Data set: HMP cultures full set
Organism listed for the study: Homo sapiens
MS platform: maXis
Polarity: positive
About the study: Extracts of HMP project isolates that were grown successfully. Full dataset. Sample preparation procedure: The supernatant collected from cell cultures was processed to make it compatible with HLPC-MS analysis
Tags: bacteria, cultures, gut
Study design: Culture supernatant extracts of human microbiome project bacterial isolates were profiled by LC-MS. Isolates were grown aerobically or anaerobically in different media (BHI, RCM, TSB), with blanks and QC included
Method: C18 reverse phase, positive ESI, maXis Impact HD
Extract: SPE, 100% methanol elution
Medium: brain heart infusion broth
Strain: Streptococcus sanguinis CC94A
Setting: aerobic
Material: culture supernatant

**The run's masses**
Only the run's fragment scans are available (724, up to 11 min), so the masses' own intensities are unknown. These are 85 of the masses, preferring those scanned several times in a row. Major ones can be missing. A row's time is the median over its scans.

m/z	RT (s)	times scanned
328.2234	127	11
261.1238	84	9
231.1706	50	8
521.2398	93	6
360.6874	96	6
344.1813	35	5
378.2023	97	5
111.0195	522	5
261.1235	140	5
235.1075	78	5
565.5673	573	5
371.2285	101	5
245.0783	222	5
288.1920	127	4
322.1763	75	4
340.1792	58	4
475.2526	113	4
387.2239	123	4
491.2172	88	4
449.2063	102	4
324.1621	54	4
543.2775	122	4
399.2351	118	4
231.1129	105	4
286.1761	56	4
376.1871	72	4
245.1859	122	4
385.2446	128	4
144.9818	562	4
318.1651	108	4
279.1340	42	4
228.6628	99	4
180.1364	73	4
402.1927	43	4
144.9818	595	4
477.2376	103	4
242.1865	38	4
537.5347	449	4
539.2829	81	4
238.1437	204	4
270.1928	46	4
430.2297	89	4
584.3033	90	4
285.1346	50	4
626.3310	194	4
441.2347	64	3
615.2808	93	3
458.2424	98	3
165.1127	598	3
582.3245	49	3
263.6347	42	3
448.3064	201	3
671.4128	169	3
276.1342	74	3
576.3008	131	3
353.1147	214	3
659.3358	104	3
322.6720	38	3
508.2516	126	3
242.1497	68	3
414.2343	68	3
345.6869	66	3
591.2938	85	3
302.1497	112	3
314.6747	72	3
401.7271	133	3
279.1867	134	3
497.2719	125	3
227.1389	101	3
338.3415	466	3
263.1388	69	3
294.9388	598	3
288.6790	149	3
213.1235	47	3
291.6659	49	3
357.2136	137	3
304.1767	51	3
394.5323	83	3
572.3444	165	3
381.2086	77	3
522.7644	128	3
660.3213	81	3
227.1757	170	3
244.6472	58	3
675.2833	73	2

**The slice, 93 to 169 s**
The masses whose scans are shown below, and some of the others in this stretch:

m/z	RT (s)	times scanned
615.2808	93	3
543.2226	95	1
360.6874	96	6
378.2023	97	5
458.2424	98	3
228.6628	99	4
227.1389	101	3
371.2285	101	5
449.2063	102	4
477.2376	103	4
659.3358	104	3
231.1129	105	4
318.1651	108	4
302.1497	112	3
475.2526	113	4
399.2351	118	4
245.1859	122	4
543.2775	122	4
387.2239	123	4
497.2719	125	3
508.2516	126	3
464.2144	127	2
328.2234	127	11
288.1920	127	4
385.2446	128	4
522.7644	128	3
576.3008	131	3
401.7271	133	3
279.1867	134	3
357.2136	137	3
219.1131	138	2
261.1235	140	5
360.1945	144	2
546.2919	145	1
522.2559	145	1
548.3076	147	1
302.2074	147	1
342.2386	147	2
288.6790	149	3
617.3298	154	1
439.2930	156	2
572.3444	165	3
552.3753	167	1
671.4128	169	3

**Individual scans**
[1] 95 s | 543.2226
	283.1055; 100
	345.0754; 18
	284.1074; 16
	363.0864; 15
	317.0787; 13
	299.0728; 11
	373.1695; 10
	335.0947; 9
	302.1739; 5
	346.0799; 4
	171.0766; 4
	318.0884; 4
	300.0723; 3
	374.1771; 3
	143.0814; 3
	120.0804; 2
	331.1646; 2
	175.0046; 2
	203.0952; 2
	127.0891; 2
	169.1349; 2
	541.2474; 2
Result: Ion formula C28H32N4NaO6+; adduct and structure open. Confidence 0.91.
Fragment ions: m/z 363.0864 C21H15O6+ (C7H17N4Na lost); m/z 335.0947 C12H16N4NaO6+; m/z 299.0728 C12H12N4NaO4+

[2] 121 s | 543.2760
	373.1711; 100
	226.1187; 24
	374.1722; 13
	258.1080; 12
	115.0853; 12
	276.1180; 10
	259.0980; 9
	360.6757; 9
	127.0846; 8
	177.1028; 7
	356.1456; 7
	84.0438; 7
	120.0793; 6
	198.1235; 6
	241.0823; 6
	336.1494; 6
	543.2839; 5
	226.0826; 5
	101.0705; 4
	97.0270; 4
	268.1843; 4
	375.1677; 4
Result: Likely formula C23H38N6O9 ([M+H]+, ion C23H39N6O9+). Confidence 0.95.
Chance of each structure for C23H38N6O9 [M+H]+: CCC(C)C(NC(=O)CN)C(=O)N1CCCC1C(=O)NC(CCC(N)=O)C(=O)NC(CCC(=O)O)C(=O)O (in silico) 0.12; CC(C)CC(NC(=O)CN)C(=O)N1CCCC1C(=O)NC(CCC(N)=O)C(=O)NC(CCC(=O)O)C(=O)O (in silico) 0.09; not listed 0.79
Fragment ions: m/z 373.1711 C15H25N4O7+ (C8H14N2O2 lost); m/z 356.1456 C15H22N3O7+ (C8H17N3O2 lost); m/z 336.1494 C11H22N5O7+; m/z 276.1180 C10H18N3O6+; m/z 258.1080 C10H16N3O5+; m/z 226.1187 C10H16N3O3+; m/z 226.0826 C9H12N3O4+; m/z 198.1235 C9H16N3O2+; m/z 177.1028 C10H13N2O+; m/z 101.0705 C4H9N2O+; m/z 84.0438 C4H6NO+

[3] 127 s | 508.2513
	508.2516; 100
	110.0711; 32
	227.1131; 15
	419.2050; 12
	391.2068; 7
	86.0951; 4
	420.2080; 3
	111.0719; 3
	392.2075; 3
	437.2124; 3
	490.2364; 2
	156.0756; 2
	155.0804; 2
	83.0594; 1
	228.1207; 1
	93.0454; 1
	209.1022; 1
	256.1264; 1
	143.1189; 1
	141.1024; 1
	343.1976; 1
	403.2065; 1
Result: Likely formula C22H33N7O7 ([M+H]+, ion C22H34N7O7+). Confidence 0.91. Likely class: Polypeptides.
Chance of each structure for C22H33N7O7 [M+H]+: CCC(C)C(NC(=O)CNC(=O)C1CCC(=O)N1)C(=O)NC(Cc1cnc[nH]1)C(=O)NC(C)C(=O)O (in silico) 0.21; not listed 0.79
Fragment ions: m/z 508.2516 precursor; m/z 490.2364 C22H32N7O6+ (H2O lost); m/z 437.2124 C19H29N6O6+ (C3H5NO lost); m/z 419.2050 C19H27N6O5+ (C3H7NO2 lost); m/z 391.2068 C18H27N6O4+ (C4H7NO3 lost); m/z 228.1207 C7H14N7O2+; m/z 156.0756 C6H10N3O2+; m/z 155.0804 C7H11N2O2+; m/z 110.0711 C5H8N3+; m/z 86.0951 C5H12N+; m/z 83.0594 C4H7N2+

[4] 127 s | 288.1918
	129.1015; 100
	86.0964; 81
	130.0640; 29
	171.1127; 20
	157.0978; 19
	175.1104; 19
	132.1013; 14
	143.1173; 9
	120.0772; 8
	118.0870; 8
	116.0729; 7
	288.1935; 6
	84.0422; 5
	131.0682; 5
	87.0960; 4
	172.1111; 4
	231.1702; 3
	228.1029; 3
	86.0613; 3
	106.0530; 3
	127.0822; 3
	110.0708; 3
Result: Likely formula C13H25N3O4 ([M+H]+, ion C13H26N3O4+). Confidence 0.96.
Chance of each structure for C13H25N3O4 [M+H]+: Gly-Val-Leu, CC(C)CC(NC(=O)C(NC(=O)CN)C(C)C)C(=O)O 0.10; Gly-Leu-Val, CC(C)CC(NC(=O)CN)C(=O)NC(C(=O)O)C(C)C 0.08; Leu-Gly-Val, CC(C)CC(N)C(=O)NCC(=O)NC(C(=O)O)C(C)C 0.07; Gly-Ile-Val, CCC(C)C(NC(=O)CN)C(=O)NC(C(=O)O)C(C)C 0.06; Gly-Val-Ile, CCC(C)C(NC(=O)C(NC(=O)CN)C(C)C)C(=O)O 0.05; not listed 0.64
Fragment ions: m/z 288.1935 precursor; m/z 171.1127 C8H15N2O2+ (C5H11NO2 lost); m/z 157.0978 C7H13N2O2+ (C6H13NO2 lost); m/z 143.1173 C7H15N2O+ (C6H11NO3 lost); m/z 132.1013 C6H14NO2+ (C7H12N2O2 lost); m/z 130.0640 C9H8N+; m/z 129.1015 C6H13N2O+ (C7H13NO3 lost); m/z 118.0870 C5H12NO2+ (C8H14N2O2 lost); m/z 86.0964 C5H12N+

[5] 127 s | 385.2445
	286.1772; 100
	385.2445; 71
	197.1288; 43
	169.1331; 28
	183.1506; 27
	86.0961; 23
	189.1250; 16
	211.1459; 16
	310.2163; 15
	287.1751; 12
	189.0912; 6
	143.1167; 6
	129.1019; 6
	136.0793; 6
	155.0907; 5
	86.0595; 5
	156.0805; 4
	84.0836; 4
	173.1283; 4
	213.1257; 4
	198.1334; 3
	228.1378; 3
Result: Likely formula C18H32N4O5 ([M+H]+, ion C18H33N4O5+). Confidence 0.96.
Chance of each structure for C18H32N4O5 [M+H]+: CC(C)CC(NC(=O)C1CCCN1C(=O)C(N)C(C)C)C(=O)NCC(=O)O (in silico) 0.15; CCC(C)C(NC(=O)C1CCCN1C(=O)C(N)C(C)C)C(=O)NCC(=O)O (in silico) 0.04; not listed 0.81
Fragment ions: m/z 385.2445 precursor; m/z 287.1751 C17H23N2O2+; m/z 197.1288 C10H17N2O2+ (C8H16N2O3 lost); m/z 189.1250 C11H15N3+•; m/z 189.0912 C12H13O2+; m/z 169.1331 C9H17N2O+; m/z 143.1167 C7H15N2O+; m/z 129.1019 C6H13N2O+; m/z 86.0961 C5H12N+; m/z 86.0595 C4H8NO+

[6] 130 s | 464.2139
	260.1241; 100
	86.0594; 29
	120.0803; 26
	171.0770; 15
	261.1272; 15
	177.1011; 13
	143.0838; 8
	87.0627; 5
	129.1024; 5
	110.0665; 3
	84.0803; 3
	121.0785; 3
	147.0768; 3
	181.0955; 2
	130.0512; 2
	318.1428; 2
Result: Likely formula C21H29N5O7 ([M+H]+, ion C21H30N5O7+). Confidence 0.95. Likely class: Carboxylic acids and derivatives.
Chance of each structure for C21H29N5O7 [M+H]+: CC(NC(=O)CNC(=O)C1CC(O)CN1C(=O)C(Cc1ccccc1)NC(=O)CN)C(=O)O (in silico) 0.22; not listed 0.78
Fragment ions: m/z 260.1241 C10H18N3O5+; m/z 177.1011 C10H13N2O+; m/z 171.0770 C7H11N2O3+; m/z 129.1024 C6H13N2O+; m/z 86.0594 C4H8NO+

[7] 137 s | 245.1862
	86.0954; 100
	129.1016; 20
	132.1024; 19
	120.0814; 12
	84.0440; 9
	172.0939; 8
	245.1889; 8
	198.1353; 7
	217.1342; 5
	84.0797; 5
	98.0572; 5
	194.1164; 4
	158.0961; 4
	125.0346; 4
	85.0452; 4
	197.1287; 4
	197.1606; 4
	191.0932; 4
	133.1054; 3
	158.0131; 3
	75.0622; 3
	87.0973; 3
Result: Likely formula C12H24N2O3 ([M+H]+, ion C12H25N2O3+). Confidence 0.92. Likely class: Carboxylic acids and derivatives.
Fragment ions: m/z 132.1024 C6H14NO2+ (C6H11NO lost); m/z 129.1016 C6H13N2O+ (C6H12O2 lost); m/z 86.0954 C5H12N+ (C7H13NO3 lost); m/z 84.0797 C5H10N+ (C7H15NO3 lost); m/z 84.0440 C4H6NO+ (C8H19NO2 lost)

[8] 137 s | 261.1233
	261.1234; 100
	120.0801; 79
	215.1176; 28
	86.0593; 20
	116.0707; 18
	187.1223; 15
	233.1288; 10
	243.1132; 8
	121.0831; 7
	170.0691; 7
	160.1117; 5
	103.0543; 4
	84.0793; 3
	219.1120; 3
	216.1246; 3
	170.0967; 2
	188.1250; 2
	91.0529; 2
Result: Ion formula C14H17N2O3+; adduct and structure open. Confidence 1.00. Likely class: Carboxylic acids and derivatives.
Fragment ions: m/z 261.1234 precursor; m/z 243.1132 C14H15N2O2+ (H2O lost); m/z 233.1288 C13H17N2O2+ (CO lost); m/z 215.1176 C13H15N2O+ (CH2O2 lost); m/z 187.1223 C12H15N2+ (C2H2O3 lost); m/z 160.1117 C11H14N+ (C3H3NO3 lost); m/z 116.0707 C5H10NO2+ (C9H7NO lost); m/z 103.0543 C8H7+ (C6H10N2O3 lost); m/z 86.0593 C4H8NO+ (C10H9NO2 lost)

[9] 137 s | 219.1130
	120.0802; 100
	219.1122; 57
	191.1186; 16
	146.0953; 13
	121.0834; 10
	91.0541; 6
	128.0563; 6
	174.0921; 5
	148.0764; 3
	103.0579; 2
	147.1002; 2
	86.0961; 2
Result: Ion formula C12H15N2O2+; adduct and structure open. Confidence 1.00. Likely class: Carboxylic acids and derivatives.
Chance of each structure for C12H14N2O2 [M+H]+: Cyclo(L-Phe-Ala), CC1NC(=O)C(Cc2ccccc2)NC1=O 0.46; not listed 0.54
Fragment ions: m/z 219.1122 precursor; m/z 191.1186 C11H15N2O+ (CO lost); m/z 174.0921 C11H12NO+ (CH3NO lost); m/z 146.0953 C10H12N+ (C2H3NO2 lost); m/z 91.0541 C7H7+ (C5H8N2O2 lost)

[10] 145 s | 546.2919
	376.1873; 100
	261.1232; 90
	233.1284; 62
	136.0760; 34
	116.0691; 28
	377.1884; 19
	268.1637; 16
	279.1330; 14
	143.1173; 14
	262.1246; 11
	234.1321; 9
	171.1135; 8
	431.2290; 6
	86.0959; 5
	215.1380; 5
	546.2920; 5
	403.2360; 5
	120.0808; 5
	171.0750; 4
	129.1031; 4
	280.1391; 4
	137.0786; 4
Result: Likely formula C27H39N5O7 ([M+H]+, ion C27H40N5O7+). Confidence 1.00.
Chance of each structure for C27H39N5O7 [M+H]+: CC(N)C(=O)NC(C(=O)N1CCCC1C(=O)NC(Cc1ccc(O)cc1)C(=O)N1CCCC1C(=O)O)C(C)C 0.09; CCC(C)C(NC(=O)CN)C(=O)N1CCCC1C(=O)NC(Cc1ccc(O)cc1)C(=O)N1CCCC1C(=O)O (in silico) 0.03; not listed 0.88
Fragment ions: m/z 546.2920 precursor; m/z 431.2290 C22H31N4O5+ (C5H9NO2 lost); m/z 279.1330 C14H19N2O4+; m/z 268.1637 C13H22N3O3+; m/z 261.1232 C14H17N2O3+; m/z 233.1284 C13H17N2O2+; m/z 215.1380 C10H19N2O3+; m/z 171.1135 C8H15N2O2+; m/z 143.1173 C7H15N2O+; m/z 136.0760 C8H10NO+; m/z 129.1031 C6H13N2O+; m/z 86.0959 C5H12N+

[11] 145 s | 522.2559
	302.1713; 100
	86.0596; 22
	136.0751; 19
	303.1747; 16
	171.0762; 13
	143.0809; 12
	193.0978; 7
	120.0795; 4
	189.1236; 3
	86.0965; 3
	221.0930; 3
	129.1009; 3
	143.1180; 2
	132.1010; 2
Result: Likely formula C24H35N5O8 ([M+H]+, ion C24H36N5O8+). Confidence 0.95.
Fragment ions: m/z 302.1713 C13H24N3O5+; m/z 193.0978 C10H13N2O2+; m/z 171.0762 C7H11N2O3+; m/z 143.0809 C6H11N2O2+; m/z 136.0751 C8H10NO+; m/z 86.0596 C4H8NO+

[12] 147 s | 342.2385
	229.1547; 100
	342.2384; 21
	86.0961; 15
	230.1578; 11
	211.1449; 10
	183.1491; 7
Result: diprotin A, C17H31N3O4, [M+H]+, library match (level 2). SMILES C1CCC(C(=O)NC(C(=O)O)C(C)CC)N1C(=O)C(N)C(C)CC Regioisomers cannot be ruled out by MS2. Class: Organic acids and derivatives / Carboxylic acids and derivatives.
Fragment ions: m/z 342.2384 precursor; m/z 229.1547 C11H21N2O3+ (C6H11NO lost); m/z 211.1449 C11H19N2O2+ (C6H13NO2 lost); m/z 183.1491 C10H19N2O+ (C7H13NO3 lost); m/z 86.0961 C5H12N+

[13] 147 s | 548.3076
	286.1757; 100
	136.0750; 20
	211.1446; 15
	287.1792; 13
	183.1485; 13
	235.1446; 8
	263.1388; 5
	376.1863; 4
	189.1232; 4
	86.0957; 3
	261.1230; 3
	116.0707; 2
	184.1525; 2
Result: Likely formula C27H41N5O7 ([M+H]+, ion C27H42N5O7+). Confidence 0.97. Likely class: Polypeptides.
Chance of each structure for C27H41N5O7 [M+H]+: CC(C)CC(NC(=O)C1CCCN1C(=O)C(NC(=O)C(N)Cc1ccc(O)cc1)C(C)C)C(=O)NCC(=O)O (in silico) 0.08; CCC(C)C(NC(=O)C1CCCN1C(=O)C(NC(=O)C(N)Cc1ccc(O)cc1)C(C)C)C(=O)NCC(=O)O (in silico) 0.04; not listed 0.88
Fragment ions: m/z 376.1863 C19H26N3O5+ (C8H16N2O2 lost); m/z 286.1757 C13H24N3O4+; m/z 263.1388 C14H19N2O3+; m/z 235.1446 C13H19N2O2+; m/z 211.1446 C11H19N2O2+; m/z 183.1485 C10H19N2O+; m/z 136.0750 C8H10NO+

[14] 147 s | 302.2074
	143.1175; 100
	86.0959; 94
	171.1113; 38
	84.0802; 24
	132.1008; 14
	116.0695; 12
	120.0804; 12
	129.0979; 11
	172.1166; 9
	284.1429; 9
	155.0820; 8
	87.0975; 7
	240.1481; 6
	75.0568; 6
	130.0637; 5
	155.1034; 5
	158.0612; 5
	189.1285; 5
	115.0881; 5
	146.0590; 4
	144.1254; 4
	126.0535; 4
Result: Likely formula C14H27N3O4 ([M+H]+, ion C14H28N3O4+). Confidence 0.94.
Chance of each structure for C14H27N3O4 [M+H]+: Gly-Ile-Ile, CCC(C)C(NC(=O)C(NC(=O)CN)C(C)CC)C(=O)O 0.17; Gly-Leu-Ile, CCC(C)C(NC(=O)C(CC(C)C)NC(=O)CN)C(=O)O 0.05; Gly-Ile-Leu, CCC(C)C(NC(=O)CN)C(=O)NC(CC(C)C)C(=O)O 0.04; not listed 0.74
Fragment ions: m/z 189.1285 C13H17O+; m/z 171.1113 C8H15N2O2+ (C6H13NO2 lost); m/z 155.0820 C7H11N2O2+ (C7H17NO2 lost); m/z 146.0590 C9H8NO+; m/z 143.1175 C7H15N2O+ (C7H13NO3 lost); m/z 132.1008 C6H14NO2+ (C8H14N2O2 lost); m/z 130.0637 C9H8N+; m/z 116.0695 C5H10NO2+ (C9H18N2O2 lost); m/z 86.0959 C5H12N+; m/z 84.0802 C5H10N+

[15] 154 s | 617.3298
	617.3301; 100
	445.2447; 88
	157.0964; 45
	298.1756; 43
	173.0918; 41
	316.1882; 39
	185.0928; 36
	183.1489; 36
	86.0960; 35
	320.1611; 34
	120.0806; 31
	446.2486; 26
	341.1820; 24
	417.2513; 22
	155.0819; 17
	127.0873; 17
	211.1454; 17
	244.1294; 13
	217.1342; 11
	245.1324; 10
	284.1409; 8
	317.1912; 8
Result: Likely formula C30H44N6O8 ([M+H]+, ion C30H45N6O8+). Confidence 0.94. Likely class: Polypeptides.
Chance of each structure for C30H44N6O8 [M+H]+: CC(C)CC(NC(=O)C1CCCN1C(=O)C(N)CO)C(=O)NC(Cc1ccccc1)C(=O)N1CCCC1C(=O)NCC(=O)O (in silico) 0.10; CCC(C)C(NC(=O)C1CCCN1C(=O)C(N)CO)C(=O)NC(Cc1ccccc1)C(=O)N1CCCC1C(=O)NCC(=O)O (in silico) 0.03; not listed 0.87
Fragment ions: m/z 617.3301 precursor; m/z 341.1820 C15H25N4O5+; m/z 320.1611 C16H22N3O4+; m/z 298.1756 C14H24N3O4+; m/z 245.1324 C19H17+; m/z 244.1294 C10H18N3O4+; m/z 217.1342 C13H17N2O+; m/z 211.1454 C11H19N2O2+; m/z 185.0928 C8H13N2O3+; m/z 183.1489 C10H19N2O+; m/z 173.0918 C7H13N2O3+; m/z 157.0964 C7H13N2O2+; m/z 155.0819 C7H11N2O2+; m/z 127.0873 C6H11N2O+; m/z 86.0960 C5H12N+

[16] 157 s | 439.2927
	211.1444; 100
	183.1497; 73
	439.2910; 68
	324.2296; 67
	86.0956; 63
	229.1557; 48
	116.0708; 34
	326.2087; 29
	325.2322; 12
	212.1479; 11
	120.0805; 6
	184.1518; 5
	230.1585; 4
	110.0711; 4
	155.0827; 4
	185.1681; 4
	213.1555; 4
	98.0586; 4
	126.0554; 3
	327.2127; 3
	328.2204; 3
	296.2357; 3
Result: Likely formula C22H38N4O5 ([M+H]+, ion C22H39N4O5+). Confidence 0.98. Likely class: Polypeptides.
Chance of each structure for C22H38N4O5 [M+H]+: CC(C)CC(N)C(=O)N1CCCC1C(=O)NC(CC(C)C)C(=O)N1CCCC1C(=O)O (in silico) 0.07; CCC(C)C(N)C(=O)N1CCCC1C(=O)NC(CC(C)C)C(=O)N1CCCC1C(=O)O (in silico) 0.04; CCC(C)C(NC(=O)C1CCCN1C(=O)C(N)CC(C)C)C(=O)N1CCCC1C(=O)O (in silico) 0.03; not listed 0.86
Fragment ions: m/z 439.2910 precursor; m/z 229.1557 C11H21N2O3+; m/z 211.1444 C11H19N2O2+; m/z 183.1497 C10H19N2O+; m/z 116.0708 C5H10NO2+; m/z 86.0956 C5H12N+

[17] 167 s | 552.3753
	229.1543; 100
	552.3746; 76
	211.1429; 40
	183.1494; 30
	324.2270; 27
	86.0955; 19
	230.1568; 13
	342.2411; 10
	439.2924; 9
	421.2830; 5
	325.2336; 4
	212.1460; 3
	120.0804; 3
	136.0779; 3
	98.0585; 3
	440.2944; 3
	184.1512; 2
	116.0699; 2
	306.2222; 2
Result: Likely formula C28H49N5O6 ([M+H]+, ion C28H50N5O6+). Confidence 0.97. Likely class: Carboxylic acids and derivatives.
Chance of each structure for C28H49N5O6 [M+H]+: CC(C)CC(N)C(=O)N1CCCC1C(=O)NC(CC(C)C)C(=O)N1CCCC1C(=O)NC(CC(C)C)C(=O)O 0.33; CCC(C)C(N)C(=O)N1CCCC1C(=O)NC(C(=O)N1CCCC1C(=O)NC(C(=O)O)C(C)CC)C(C)CC (in silico) 0.10; not listed 0.57
Fragment ions: m/z 552.3746 precursor; m/z 342.2411 C22H32NO2+; m/z 325.2336 C14H33N2O6+; m/z 324.2270 C17H30N3O3+; m/z 229.1543 C11H21N2O3+; m/z 211.1429 C11H19N2O2+; m/z 183.1494 C10H19N2O+; m/z 86.0955 C5H12N+

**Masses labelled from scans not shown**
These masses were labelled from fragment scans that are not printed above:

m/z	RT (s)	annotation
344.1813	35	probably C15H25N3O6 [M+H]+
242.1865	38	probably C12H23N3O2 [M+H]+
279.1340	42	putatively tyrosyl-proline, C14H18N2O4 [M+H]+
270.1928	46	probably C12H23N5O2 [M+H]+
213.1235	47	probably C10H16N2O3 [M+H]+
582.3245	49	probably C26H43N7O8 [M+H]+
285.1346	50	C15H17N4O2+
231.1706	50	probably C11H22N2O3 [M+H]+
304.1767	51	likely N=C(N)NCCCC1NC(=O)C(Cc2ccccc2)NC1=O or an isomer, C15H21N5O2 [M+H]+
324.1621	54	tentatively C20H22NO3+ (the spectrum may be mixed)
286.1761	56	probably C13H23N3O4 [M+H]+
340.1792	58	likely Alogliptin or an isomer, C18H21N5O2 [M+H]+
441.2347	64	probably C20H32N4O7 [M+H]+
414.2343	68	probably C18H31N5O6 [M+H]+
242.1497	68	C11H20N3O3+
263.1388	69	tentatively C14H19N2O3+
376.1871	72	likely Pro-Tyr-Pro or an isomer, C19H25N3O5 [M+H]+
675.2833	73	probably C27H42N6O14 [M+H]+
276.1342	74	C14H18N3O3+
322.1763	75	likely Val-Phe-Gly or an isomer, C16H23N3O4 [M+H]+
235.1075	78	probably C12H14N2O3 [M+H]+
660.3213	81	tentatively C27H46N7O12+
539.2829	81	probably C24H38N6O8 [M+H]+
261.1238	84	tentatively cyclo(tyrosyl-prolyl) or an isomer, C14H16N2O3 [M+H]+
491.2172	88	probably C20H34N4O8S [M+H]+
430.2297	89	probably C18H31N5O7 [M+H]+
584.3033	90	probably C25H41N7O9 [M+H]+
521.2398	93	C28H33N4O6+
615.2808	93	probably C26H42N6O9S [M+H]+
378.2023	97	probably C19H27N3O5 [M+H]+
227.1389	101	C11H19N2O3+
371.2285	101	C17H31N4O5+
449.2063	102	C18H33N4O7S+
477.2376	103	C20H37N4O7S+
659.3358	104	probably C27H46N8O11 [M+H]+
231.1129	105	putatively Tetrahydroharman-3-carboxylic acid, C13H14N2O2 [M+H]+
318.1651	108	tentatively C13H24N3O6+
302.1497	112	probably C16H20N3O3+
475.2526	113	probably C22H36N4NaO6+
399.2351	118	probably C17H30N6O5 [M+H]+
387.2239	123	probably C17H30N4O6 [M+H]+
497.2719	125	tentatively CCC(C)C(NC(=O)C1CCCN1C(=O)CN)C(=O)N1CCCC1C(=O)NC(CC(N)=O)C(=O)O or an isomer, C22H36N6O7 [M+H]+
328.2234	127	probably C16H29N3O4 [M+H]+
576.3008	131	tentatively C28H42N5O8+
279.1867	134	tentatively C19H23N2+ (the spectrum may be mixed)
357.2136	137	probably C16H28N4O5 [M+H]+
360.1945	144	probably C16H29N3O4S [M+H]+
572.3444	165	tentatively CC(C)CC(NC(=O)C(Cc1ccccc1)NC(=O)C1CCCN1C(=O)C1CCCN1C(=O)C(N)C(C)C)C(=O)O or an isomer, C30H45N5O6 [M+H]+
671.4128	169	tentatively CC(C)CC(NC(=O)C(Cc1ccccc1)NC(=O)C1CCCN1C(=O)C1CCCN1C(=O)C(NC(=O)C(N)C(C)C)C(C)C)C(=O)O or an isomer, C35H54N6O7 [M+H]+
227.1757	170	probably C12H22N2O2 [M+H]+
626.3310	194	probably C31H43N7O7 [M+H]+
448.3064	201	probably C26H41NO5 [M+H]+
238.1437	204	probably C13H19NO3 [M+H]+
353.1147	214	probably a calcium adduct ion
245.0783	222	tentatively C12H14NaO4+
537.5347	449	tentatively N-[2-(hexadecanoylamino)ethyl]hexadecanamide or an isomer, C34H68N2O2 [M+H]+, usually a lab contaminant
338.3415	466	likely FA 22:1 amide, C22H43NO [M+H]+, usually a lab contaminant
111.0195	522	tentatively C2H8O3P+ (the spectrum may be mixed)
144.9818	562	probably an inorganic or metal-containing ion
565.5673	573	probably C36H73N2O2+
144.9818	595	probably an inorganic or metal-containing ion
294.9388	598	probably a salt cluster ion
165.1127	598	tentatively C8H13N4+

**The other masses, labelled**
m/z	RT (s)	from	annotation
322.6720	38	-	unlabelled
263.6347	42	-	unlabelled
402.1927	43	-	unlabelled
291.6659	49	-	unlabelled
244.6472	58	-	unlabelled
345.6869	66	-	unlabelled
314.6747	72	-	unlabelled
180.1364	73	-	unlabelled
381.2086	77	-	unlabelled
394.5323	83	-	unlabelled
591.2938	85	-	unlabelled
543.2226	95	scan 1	C28H32N4NaO6+
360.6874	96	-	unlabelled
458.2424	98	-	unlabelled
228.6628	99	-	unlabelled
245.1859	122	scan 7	probably C12H24N2O3 [M+H]+
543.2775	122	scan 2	probably C23H38N6O9 [M+H]+
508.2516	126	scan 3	probably C22H33N7O7 [M+H]+
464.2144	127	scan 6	probably C21H29N5O7 [M+H]+
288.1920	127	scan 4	probably C13H25N3O4 [M+H]+
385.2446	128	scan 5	probably C18H32N4O5 [M+H]+
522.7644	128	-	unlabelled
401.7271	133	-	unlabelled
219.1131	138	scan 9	C12H15N2O2+
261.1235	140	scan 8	C14H17N2O3+
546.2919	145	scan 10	probably C27H39N5O7 [M+H]+
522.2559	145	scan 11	probably C24H35N5O8 [M+H]+
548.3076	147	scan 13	probably C27H41N5O7 [M+H]+
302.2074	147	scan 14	probably C14H27N3O4 [M+H]+
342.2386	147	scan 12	putatively diprotin A or an isomer, C17H31N3O4 [M+H]+
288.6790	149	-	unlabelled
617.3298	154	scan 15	probably C30H44N6O8 [M+H]+
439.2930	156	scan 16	probably C22H38N4O5 [M+H]+
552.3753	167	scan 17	probably C28H49N5O6 [M+H]+